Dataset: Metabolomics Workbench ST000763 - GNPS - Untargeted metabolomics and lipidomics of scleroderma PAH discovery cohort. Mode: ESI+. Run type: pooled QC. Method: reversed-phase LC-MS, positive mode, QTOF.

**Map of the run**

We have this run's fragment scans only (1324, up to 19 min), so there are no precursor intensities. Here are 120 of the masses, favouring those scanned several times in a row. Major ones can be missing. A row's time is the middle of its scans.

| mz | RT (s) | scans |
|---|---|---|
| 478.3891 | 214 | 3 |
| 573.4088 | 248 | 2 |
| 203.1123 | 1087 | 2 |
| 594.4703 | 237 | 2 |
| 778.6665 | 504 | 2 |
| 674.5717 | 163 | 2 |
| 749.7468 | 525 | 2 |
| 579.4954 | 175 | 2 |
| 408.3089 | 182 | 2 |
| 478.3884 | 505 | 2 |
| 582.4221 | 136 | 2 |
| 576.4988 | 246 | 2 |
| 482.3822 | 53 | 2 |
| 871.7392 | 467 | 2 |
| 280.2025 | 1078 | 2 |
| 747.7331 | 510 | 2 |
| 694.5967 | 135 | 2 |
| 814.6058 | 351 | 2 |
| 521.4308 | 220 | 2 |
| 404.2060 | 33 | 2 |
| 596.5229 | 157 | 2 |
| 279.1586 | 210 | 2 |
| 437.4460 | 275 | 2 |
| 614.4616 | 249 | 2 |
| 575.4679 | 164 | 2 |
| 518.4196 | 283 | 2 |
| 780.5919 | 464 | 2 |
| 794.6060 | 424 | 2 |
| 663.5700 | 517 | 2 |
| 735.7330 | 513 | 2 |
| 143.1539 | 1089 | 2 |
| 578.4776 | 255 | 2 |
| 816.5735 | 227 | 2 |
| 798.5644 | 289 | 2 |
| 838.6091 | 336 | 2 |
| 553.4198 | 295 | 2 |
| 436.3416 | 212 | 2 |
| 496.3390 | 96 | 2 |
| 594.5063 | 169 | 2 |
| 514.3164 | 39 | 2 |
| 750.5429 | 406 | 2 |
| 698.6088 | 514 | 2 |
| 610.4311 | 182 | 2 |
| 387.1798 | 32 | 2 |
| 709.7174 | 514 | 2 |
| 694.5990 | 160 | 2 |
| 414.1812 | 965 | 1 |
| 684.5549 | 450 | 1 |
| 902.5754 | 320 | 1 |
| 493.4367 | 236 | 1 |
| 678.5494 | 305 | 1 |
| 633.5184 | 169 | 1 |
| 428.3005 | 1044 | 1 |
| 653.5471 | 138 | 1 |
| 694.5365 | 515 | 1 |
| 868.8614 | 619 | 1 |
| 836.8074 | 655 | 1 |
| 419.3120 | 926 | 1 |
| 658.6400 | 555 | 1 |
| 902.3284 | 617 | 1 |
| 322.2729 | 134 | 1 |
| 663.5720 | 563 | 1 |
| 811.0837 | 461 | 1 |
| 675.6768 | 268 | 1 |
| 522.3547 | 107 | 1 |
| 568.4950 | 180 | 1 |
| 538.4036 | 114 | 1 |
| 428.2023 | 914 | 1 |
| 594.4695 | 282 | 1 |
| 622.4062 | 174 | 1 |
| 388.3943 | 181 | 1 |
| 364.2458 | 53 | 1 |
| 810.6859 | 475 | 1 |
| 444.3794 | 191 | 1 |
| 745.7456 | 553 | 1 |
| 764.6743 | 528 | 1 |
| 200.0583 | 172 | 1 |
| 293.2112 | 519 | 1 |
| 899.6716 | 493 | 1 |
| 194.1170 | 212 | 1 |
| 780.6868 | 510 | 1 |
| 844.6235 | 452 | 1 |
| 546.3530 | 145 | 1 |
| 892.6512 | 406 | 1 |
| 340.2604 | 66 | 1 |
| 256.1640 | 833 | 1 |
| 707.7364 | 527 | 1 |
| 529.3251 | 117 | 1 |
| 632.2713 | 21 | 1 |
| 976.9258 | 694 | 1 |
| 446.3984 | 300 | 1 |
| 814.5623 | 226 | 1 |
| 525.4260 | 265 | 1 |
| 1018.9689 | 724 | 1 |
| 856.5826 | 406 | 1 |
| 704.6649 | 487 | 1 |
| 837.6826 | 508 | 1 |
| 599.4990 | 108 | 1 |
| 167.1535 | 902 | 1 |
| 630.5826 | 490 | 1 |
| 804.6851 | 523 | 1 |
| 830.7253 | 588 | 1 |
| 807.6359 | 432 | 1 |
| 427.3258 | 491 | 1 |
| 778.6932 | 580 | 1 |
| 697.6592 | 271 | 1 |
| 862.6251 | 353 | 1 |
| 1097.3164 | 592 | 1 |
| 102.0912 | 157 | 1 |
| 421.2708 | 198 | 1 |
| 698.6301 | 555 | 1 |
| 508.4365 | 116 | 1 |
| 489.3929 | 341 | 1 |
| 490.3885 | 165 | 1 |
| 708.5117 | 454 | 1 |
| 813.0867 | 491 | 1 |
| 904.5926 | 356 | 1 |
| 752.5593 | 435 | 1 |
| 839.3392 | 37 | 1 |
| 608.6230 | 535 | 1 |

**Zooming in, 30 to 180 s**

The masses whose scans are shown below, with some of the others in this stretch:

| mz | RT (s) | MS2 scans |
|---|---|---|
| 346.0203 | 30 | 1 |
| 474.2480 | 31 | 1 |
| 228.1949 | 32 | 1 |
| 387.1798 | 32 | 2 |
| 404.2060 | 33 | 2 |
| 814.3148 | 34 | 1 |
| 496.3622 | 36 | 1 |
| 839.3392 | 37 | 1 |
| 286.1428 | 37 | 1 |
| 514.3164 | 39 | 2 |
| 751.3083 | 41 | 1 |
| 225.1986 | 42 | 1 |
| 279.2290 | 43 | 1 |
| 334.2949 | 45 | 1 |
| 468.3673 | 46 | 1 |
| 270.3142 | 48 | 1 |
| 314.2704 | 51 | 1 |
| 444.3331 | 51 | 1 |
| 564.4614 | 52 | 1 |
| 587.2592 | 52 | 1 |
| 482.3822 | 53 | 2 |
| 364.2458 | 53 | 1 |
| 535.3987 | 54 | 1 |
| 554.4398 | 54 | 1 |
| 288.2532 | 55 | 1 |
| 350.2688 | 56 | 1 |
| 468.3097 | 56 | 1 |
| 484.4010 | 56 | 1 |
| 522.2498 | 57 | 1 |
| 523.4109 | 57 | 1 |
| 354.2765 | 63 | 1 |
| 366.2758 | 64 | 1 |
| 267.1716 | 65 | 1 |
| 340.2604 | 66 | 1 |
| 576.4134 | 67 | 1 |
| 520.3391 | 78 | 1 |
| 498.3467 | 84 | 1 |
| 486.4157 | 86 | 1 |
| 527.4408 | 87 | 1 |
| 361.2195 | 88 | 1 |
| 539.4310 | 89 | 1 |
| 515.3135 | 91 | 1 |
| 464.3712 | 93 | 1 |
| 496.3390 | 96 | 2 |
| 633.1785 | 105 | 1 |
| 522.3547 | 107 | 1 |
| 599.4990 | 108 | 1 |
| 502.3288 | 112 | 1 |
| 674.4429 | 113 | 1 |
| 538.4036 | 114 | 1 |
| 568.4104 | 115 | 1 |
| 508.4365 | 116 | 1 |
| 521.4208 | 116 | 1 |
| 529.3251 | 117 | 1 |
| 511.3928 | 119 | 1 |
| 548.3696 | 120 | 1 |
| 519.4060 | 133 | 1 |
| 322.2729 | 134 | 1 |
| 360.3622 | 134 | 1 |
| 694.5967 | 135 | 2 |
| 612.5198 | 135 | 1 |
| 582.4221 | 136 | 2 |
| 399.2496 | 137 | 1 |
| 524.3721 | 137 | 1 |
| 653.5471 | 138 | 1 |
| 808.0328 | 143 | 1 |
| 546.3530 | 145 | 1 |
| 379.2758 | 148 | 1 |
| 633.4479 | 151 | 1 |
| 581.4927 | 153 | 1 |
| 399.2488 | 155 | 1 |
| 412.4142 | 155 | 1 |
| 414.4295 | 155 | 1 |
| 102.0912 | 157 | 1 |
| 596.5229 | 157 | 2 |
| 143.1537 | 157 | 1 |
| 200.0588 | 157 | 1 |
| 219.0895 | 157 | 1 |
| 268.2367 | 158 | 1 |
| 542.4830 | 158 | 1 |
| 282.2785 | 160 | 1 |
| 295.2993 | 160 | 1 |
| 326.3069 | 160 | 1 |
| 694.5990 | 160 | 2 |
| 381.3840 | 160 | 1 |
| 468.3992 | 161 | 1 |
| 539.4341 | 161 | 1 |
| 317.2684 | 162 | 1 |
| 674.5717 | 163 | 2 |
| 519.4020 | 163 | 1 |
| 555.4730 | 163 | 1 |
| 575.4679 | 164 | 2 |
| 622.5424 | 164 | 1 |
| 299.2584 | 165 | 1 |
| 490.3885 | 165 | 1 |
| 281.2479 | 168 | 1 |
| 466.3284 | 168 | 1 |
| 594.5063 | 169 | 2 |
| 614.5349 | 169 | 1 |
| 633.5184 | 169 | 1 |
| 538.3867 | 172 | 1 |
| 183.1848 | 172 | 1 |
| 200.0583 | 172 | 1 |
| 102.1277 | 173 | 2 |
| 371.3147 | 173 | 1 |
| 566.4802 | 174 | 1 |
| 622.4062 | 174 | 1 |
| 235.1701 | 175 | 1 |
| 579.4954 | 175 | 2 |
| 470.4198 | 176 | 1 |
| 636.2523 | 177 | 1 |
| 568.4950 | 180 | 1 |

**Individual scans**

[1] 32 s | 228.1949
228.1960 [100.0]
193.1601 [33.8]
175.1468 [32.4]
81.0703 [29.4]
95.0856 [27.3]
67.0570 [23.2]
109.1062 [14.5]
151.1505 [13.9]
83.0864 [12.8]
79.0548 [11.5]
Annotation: Composition C13H26NO2+; not identified further.
Fragment ions: 228.1960 C13H26NO2+ (precursor); 193.1601 C13H21O+; 95.0856 C7H11+; 83.0864 C6H11+; 81.0703 C6H9+; 79.0548 C6H7+

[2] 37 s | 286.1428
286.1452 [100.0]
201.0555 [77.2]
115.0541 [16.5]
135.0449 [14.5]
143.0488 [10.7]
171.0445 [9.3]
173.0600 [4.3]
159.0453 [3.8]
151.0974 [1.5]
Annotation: Piperine, C17H19NO3, [M+H]+, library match (level 2). SMILES O=C(C=CC=Cc1ccc2c(c1)OCO2)N1CCCCC1.
Fragment ions: 286.1452 C17H20NO3+ (precursor); 201.0555 C12H9O3+ (piece *C(=O)C=CC=Cc1ccc2c(c1)OCO2); 173.0600 C11H9O2+ (piece *C=CC=Cc1ccc2c(c1)OCO2); 171.0445 C11H7O2+; 159.0453 C10H7O2+; 143.0488 C10H7O+; 135.0449 C8H7O2+; 115.0541 C9H7+

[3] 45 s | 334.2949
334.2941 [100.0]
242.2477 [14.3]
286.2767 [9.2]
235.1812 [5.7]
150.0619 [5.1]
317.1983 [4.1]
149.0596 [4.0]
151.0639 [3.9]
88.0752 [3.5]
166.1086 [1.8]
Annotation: Tentative composition C18H40NO4+. A better scan would help confirm this.

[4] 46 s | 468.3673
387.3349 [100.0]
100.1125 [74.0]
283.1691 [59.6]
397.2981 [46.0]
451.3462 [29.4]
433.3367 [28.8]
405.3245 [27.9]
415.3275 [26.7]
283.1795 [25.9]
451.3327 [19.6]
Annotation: Fragments with one fitting formula: 100.1125 C6H14N+. Ranked ion formulas (unconfirmed): C27H50NO5+, score 0.32.

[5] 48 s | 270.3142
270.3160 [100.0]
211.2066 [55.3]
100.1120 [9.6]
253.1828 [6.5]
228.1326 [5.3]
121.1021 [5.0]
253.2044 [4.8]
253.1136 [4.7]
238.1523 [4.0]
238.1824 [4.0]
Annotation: Fragments with one fitting formula: 100.1120 C6H14N+.

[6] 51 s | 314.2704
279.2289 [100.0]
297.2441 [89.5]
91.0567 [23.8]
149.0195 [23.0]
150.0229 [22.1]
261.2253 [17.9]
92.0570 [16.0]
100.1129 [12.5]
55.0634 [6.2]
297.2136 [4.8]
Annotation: Mass differences fit NH3 to 297.2441. Fragments with one fitting formula: 100.1129 C6H14N+.

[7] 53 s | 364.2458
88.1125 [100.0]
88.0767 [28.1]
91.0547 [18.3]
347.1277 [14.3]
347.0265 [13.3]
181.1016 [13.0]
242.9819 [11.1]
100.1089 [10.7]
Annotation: Fragments with one fitting formula: 91.0547 C7H7+, 88.1125 C5H14N+, 88.0767 C4H10NO+.

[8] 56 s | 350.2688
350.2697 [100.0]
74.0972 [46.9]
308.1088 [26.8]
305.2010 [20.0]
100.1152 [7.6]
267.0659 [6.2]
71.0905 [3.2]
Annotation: Tentative composition C21H36NO3+.

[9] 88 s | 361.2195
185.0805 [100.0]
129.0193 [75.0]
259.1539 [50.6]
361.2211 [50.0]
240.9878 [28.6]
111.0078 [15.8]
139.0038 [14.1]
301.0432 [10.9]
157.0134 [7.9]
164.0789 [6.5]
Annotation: Likely Tributyl citrate, CCCCOC(=O)CC(O)(CC(=O)OCCCC)C(=O)OCCCC (C18H32O7, [M+H]+). A better scan would help confirm this.
Candidates for C18H32O7 [M+H]+, with the chance of each: Tributyl citrate, CCCCOC(=O)CC(O)(CC(=O)OCCCC)C(=O)OCCCC, p=0.72; none of these, p=0.28
Fragment ions: 361.2211 C18H33O7+ (precursor); 259.1539 C13H23O5+; 185.0805 C9H13O4+; 157.0134 C6H5O5+; 129.0193 C5H5O4+; 111.0078 C5H3O3+

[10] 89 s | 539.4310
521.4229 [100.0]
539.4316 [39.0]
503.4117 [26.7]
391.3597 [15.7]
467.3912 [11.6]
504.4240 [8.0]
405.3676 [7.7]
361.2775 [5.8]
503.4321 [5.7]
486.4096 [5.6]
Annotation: Tentative composition C32H59O6+. A better scan would help confirm this.
Candidates for C32H58O6 [M+H]+, with the chance of each: 13,20-dioxodotriacontanedioic acid, O=C(O)CCCCCCCCCCCC(=O)CCCCCCC(=O)CCCCCCCCCCCC(=O)O, p=0.13; none of these, p=0.87
Fragment ions: 539.4316 C32H59O6+ (precursor); 521.4229 C32H57O5+; 503.4117 C32H55O4+; 467.3912 C32H51O2+; 391.3597 C26H47O2+

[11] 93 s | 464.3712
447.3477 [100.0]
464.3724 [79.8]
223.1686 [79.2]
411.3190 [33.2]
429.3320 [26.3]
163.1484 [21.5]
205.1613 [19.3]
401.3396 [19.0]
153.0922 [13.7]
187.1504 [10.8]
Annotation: Likely formula C28H46O4 ([M+NH4]+, ion C28H50NO4+).
Fragment ions: 464.3724 C28H50NO4+ (precursor); 447.3477 C28H47O4+; 401.3396 C27H45O2+; 223.1686 C14H23O2+; 163.1484 C12H19+; 153.0922 C9H13O2+

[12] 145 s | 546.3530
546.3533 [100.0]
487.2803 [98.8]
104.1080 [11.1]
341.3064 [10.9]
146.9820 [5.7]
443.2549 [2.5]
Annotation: C26H54NO7P, seen as [M+Na]+: LPC 18:0. Branching and the place of the chain on the backbone are not determined.
Fragment ions: 546.3533 C26H54NNaO7P+ (precursor); 487.2803 C23H45NaO7P+; 443.2549 C21H41NaO6P+; 341.3064 C21H41O3+; 146.9820 C2H5NaO4P+; 104.1080 C5H14NO+

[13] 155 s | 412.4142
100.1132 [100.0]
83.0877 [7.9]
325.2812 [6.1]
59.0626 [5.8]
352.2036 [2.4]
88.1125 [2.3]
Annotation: Likely formula C26H53NO2 ([M+H]+, ion C26H54NO2+).
Candidates for C26H53NO2 [M+H]+, with the chance of each: CCCCCCCCCCCCCCCCCCCC(=O)NCCCCCCO (in silico), p=0.12; none of these, p=0.88
Fragment ions: 100.1132 C6H14N+

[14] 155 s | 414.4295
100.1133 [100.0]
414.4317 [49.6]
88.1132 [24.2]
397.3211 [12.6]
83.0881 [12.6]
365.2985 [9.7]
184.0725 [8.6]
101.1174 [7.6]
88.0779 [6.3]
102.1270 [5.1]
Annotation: Fragments with one fitting formula: 102.1270 C6H16N+, 100.1133 C6H14N+, 88.1132 C5H14N+. Ranked ion formulas (unconfirmed): C26H56NO2+, score 0.36.

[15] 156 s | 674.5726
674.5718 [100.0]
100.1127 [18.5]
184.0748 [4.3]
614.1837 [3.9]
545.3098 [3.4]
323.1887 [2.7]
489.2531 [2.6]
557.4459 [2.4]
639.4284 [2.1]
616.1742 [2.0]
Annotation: Tentative composition C42H76NO5+. A better scan would help confirm this.
Fragment ions: 674.5718 C42H76NO5+ (precursor); 557.4459 C35H59NO4+•; 184.0748 C12H10NO+; 100.1127 C6H14N+

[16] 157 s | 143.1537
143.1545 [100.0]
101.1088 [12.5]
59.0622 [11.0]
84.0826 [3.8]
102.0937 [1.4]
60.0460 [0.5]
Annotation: Tentative composition C8H19N2+. The call may need more than this one scan.

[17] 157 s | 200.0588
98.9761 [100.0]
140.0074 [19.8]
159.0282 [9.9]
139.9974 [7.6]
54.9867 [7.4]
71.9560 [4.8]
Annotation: Probably not a sample metabolite as such: calcium adduct ion, CaC7H14NO3+.

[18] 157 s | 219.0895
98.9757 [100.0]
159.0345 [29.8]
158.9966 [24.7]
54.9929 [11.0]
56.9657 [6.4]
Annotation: Reads as metal adduct ion.

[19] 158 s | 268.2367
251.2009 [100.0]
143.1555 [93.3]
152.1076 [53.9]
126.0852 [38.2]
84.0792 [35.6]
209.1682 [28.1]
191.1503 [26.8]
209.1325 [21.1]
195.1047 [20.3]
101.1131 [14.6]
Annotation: Fragments with one fitting formula: 143.1555 C8H19N2+.

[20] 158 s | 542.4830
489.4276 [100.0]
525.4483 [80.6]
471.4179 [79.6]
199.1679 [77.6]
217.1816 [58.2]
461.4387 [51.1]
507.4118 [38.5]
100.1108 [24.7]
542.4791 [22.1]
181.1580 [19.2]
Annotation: Unassigned.

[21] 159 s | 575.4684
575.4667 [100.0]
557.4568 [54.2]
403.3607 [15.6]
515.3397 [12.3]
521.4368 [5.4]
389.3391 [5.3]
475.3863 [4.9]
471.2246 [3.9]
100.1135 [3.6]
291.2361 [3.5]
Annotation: Tentative composition C36H63O5+. A better scan would help confirm this.
Fragment ions: 575.4667 C36H63O5+ (precursor); 557.4568 C36H61O4+; 521.4368 C36H57O2+

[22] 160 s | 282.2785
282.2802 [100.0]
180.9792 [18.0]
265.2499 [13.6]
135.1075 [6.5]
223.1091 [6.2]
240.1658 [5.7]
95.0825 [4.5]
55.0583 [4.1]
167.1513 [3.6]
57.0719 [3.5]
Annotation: Tentative composition C18H36NO+.

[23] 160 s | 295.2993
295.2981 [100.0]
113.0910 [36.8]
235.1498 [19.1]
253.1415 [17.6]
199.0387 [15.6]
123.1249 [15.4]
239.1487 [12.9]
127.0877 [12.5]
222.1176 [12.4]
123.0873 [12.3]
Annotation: Unknown.

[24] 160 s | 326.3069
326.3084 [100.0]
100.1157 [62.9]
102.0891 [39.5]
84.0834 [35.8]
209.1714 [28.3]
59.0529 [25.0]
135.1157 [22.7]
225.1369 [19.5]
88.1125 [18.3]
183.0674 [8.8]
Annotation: Tentative composition C20H40NO2+.

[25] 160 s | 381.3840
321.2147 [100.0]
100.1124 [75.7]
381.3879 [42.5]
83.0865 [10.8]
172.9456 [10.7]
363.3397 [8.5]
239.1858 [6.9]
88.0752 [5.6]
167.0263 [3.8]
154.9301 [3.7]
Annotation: Tentative composition C24H49N2O+.

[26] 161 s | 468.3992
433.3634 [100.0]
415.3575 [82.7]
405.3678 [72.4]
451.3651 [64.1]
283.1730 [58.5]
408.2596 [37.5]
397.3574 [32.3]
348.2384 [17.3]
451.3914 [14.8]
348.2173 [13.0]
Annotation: Mass differences fit H2O + NH3 to 433.3634.

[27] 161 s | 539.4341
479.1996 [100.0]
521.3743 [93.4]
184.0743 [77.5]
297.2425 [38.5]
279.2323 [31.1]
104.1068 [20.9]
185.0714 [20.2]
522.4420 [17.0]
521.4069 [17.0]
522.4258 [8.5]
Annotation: Fragments with one fitting formula: 104.1068 C5H14NO+.

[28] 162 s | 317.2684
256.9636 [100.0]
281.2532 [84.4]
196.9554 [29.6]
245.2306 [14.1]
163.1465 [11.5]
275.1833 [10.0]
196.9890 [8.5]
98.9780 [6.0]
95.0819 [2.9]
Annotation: Composition C18H37O4+; not identified further. A better scan would help confirm this. Some main peaks are unassigned, so the spectrum may be mixed.

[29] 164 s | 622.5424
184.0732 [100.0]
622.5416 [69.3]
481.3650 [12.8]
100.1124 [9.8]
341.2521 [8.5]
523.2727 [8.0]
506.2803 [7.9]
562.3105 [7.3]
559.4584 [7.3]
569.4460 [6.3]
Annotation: Fragments with one fitting formula: 100.1124 C6H14N+.

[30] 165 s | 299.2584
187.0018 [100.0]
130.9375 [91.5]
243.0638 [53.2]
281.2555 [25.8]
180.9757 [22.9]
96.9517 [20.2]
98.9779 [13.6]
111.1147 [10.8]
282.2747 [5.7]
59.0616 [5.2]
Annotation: Tentative composition C18H35O3+. A better scan would help confirm this. Some main peaks are unassigned, so the spectrum may be mixed.

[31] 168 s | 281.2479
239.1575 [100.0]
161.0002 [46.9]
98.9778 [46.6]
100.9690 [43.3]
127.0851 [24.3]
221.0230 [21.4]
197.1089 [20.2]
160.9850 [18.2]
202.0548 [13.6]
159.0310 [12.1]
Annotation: Composition C18H33O2+; not identified further. A better scan would help confirm this. Some main peaks are unassigned, so the spectrum may be mixed.

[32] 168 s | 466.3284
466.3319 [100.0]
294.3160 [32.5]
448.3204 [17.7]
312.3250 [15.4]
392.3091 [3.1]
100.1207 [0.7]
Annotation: Likely formula C23H48NO6P ([M+H]+, ion C23H49NO6P+).
Fragment ions: 466.3319 C23H49NO6P+ (precursor); 448.3204 C23H47NO5P+; 312.3250 C20H42NO+; 294.3160 C20H40N+

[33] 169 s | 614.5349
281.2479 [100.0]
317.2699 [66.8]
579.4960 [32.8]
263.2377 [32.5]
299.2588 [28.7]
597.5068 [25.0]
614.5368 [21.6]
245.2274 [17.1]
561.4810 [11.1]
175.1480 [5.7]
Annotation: Likely formula C36H68O6 ([M+NH4]+, ion C36H72NO6+).
Fragment ions: 614.5368 C36H72NO6+ (precursor); 597.5068 C36H69O6+; 579.4960 C36H67O5+; 317.2699 C18H37O4+; 299.2588 C18H35O3+; 281.2479 C18H33O2+; 263.2377 C18H31O+; 245.2274 C18H29+; 175.1480 C13H19+

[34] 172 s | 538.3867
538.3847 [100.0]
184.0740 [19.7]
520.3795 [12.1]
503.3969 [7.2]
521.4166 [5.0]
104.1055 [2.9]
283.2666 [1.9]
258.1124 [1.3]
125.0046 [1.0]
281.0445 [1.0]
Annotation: A weak lead: LPC 19:0, C27H56NO7P, [M+H]+.
Fragment ions: 538.3847 C27H57NO7P+ (precursor); 520.3795 C27H55NO6P+; 184.0740 C5H15NO4P+

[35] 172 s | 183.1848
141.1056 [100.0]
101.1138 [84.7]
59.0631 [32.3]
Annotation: Tentative composition C11H23N2+. A better scan would help confirm this.

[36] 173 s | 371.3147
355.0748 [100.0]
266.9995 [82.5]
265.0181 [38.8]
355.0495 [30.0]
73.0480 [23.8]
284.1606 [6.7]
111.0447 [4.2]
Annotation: Reads as siloxane background ion.

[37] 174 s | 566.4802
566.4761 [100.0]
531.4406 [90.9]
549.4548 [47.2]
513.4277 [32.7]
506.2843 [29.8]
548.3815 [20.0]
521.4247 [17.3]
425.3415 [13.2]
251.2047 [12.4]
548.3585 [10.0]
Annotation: Tentative composition C34H64NO5+.
Fragment ions: 566.4761 C34H64NO5+ (precursor); 549.4548 C34H61O5+; 531.4406 C34H59O4+; 513.4277 C34H57O3+

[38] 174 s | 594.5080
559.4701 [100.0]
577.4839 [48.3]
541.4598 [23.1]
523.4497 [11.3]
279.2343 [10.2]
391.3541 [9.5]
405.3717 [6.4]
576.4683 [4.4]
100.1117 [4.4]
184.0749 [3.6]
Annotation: Likely formula C36H64O5 ([M+NH4]+, ion C36H68NO5+).
Fragment ions: 577.4839 C36H65O5+; 559.4701 C36H63O4+; 541.4598 C36H61O3+; 523.4497 C36H59O2+; 405.3717 C27H49O2+

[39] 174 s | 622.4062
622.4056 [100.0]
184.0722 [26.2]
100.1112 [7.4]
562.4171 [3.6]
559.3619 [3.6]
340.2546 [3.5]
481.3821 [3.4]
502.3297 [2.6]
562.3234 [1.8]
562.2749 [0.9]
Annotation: Tentative composition C31H61NO9P+.
Fragment ions: 622.4056 C31H61NO9P+ (precursor); 559.3619 C29H54NO7P+•; 502.3297 C26H49NO6P+; 481.3821 C29H54O3P+; 100.1112 C6H14N+

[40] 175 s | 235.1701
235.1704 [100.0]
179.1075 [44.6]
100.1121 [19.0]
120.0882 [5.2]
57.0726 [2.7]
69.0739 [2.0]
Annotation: Likely formula C15H22O2 ([M+H]+, ion C15H23O2+).
Candidates for C15H22O2 [M+H]+, with the chance of each: butan-2-yl 4-tert-butylbenzoate, CCC(C)OC(=O)c1ccc(C(C)(C)C)cc1, p=0.12; butyl 4-tert-butylbenzoate, CCCCOC(=O)c1ccc(C(C)(C)C)cc1, p=0.07; 3-butoxy-4-(3-methylbut-2-enyl)phenol, CCCCOc1cc(O)ccc1CC=C(C)C, p=0.04; none of these, p=0.77
Fragment ions: 235.1704 C15H23O2+ (precursor); 179.1075 C11H15O2+

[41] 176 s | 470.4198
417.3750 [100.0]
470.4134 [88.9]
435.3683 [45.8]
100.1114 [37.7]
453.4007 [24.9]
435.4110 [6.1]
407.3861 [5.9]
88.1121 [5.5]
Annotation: Fragments with one fitting formula: 100.1114 C6H14N+, 88.1121 C5H14N+.

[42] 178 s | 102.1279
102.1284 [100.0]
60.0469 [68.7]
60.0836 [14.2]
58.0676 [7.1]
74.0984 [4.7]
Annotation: Tentative composition C6H16N+.

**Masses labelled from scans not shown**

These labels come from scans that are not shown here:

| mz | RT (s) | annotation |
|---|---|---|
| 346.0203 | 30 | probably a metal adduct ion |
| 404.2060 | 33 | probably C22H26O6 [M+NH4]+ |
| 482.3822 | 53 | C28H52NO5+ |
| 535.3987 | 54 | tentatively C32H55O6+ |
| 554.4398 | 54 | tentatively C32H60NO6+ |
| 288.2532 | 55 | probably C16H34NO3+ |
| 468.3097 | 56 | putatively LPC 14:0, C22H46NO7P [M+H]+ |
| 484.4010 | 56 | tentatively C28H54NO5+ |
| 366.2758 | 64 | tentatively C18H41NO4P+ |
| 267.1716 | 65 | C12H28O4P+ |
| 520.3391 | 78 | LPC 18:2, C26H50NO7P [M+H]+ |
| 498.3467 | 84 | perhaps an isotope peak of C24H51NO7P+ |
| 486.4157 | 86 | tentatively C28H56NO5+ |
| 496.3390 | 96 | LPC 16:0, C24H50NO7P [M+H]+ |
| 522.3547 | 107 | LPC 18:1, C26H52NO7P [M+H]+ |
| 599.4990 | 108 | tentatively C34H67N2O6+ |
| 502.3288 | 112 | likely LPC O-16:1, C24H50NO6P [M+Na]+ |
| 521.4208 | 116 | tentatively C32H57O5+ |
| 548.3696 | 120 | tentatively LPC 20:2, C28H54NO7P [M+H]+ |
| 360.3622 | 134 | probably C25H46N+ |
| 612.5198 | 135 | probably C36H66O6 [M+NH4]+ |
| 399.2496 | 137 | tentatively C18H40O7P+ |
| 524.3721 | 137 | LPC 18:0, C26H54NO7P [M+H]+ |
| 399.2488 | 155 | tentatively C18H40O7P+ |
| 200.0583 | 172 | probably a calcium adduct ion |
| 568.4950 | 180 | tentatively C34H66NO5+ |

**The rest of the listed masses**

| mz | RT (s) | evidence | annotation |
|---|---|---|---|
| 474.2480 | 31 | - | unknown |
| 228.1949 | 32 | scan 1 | C13H26NO2+ |
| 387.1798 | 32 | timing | probably [M+H]+ of the molecule that gives 404.2060 (C22H26O6) |
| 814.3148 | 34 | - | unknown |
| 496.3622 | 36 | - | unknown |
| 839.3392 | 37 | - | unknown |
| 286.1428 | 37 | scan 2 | putatively Piperine, C17H19NO3 [M+H]+ |
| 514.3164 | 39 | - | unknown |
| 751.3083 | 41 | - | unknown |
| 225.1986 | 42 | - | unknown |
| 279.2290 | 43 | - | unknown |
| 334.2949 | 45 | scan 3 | tentatively C18H40NO4+ |
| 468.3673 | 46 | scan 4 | unknown |
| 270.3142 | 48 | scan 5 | unknown |
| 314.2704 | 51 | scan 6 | unknown |
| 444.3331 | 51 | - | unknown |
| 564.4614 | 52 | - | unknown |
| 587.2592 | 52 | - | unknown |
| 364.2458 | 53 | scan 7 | unknown |
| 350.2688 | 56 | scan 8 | tentatively C21H36NO3+ |
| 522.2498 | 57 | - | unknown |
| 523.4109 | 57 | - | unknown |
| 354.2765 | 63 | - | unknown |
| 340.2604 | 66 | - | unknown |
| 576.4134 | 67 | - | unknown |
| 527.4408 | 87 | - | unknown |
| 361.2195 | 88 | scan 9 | likely Tributyl citrate, C18H32O7 [M+H]+, usually a lab contaminant |
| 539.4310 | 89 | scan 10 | tentatively C32H59O6+ |
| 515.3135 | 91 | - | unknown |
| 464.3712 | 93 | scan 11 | probably C28H46O4 [M+NH4]+ |
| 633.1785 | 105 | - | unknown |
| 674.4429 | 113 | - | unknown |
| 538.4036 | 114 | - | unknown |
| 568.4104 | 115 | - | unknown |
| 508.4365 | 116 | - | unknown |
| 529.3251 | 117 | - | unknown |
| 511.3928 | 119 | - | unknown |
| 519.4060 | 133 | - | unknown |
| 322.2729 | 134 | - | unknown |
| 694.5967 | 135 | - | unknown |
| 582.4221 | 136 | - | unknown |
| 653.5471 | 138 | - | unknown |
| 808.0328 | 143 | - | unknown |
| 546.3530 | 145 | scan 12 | putatively LPC 18:0, C26H54NO7P [M+Na]+ |
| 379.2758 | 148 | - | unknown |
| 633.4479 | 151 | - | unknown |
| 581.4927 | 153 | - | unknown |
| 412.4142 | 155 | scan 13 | probably C26H53NO2 [M+H]+ |
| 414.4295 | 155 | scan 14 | unknown |
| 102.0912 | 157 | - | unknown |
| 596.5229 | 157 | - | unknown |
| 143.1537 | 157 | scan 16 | tentatively C8H19N2+ |
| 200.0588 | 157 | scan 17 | probably a calcium adduct ion |
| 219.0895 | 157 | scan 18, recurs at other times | probably a metal adduct ion (perhaps background, or a peak's tail) |
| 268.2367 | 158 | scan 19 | unknown |
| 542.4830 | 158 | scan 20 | unknown |
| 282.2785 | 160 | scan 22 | tentatively C18H36NO+ |
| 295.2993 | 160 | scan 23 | unknown |
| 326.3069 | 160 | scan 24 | tentatively C20H40NO2+ |
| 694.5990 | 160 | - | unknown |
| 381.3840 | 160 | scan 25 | tentatively C24H49N2O+ |
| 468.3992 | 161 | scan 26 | unknown |
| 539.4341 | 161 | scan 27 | unknown |
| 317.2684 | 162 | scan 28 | probably C18H37O4+ (the spectrum may be mixed) |
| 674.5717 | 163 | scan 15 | tentatively C42H76NO5+ |
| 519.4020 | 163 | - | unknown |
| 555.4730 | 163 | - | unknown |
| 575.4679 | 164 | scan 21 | tentatively C36H63O5+ |
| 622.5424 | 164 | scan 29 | unknown |
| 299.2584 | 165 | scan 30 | tentatively C18H35O3+ (the spectrum may be mixed) |
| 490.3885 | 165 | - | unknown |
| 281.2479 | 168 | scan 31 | probably C18H33O2+ (the spectrum may be mixed) |
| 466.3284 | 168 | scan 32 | probably C23H48NO6P [M+H]+ |
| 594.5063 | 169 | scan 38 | probably C36H64O5 [M+NH4]+ |
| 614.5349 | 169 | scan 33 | probably C36H68O6 [M+NH4]+ |
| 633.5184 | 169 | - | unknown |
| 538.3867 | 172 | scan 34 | tentatively LPC 19:0, C27H56NO7P [M+H]+ |
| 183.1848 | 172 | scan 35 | tentatively C11H23N2+ |
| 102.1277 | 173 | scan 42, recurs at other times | tentatively C6H16N+ (perhaps background, or a peak's tail) |
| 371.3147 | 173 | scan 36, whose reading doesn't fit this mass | unknown |
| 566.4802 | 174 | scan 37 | tentatively C34H64NO5+ |
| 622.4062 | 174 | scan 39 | tentatively C31H61NO9P+ |
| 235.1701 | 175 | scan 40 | probably C15H22O2 [M+H]+ |
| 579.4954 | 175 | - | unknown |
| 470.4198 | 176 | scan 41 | unknown |
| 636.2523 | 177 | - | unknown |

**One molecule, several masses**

- At 33 s, 2 masses probably come from one molecule, C22H26O6: 404.2060 [M+NH4]+ and 387.1798 [M+H]+.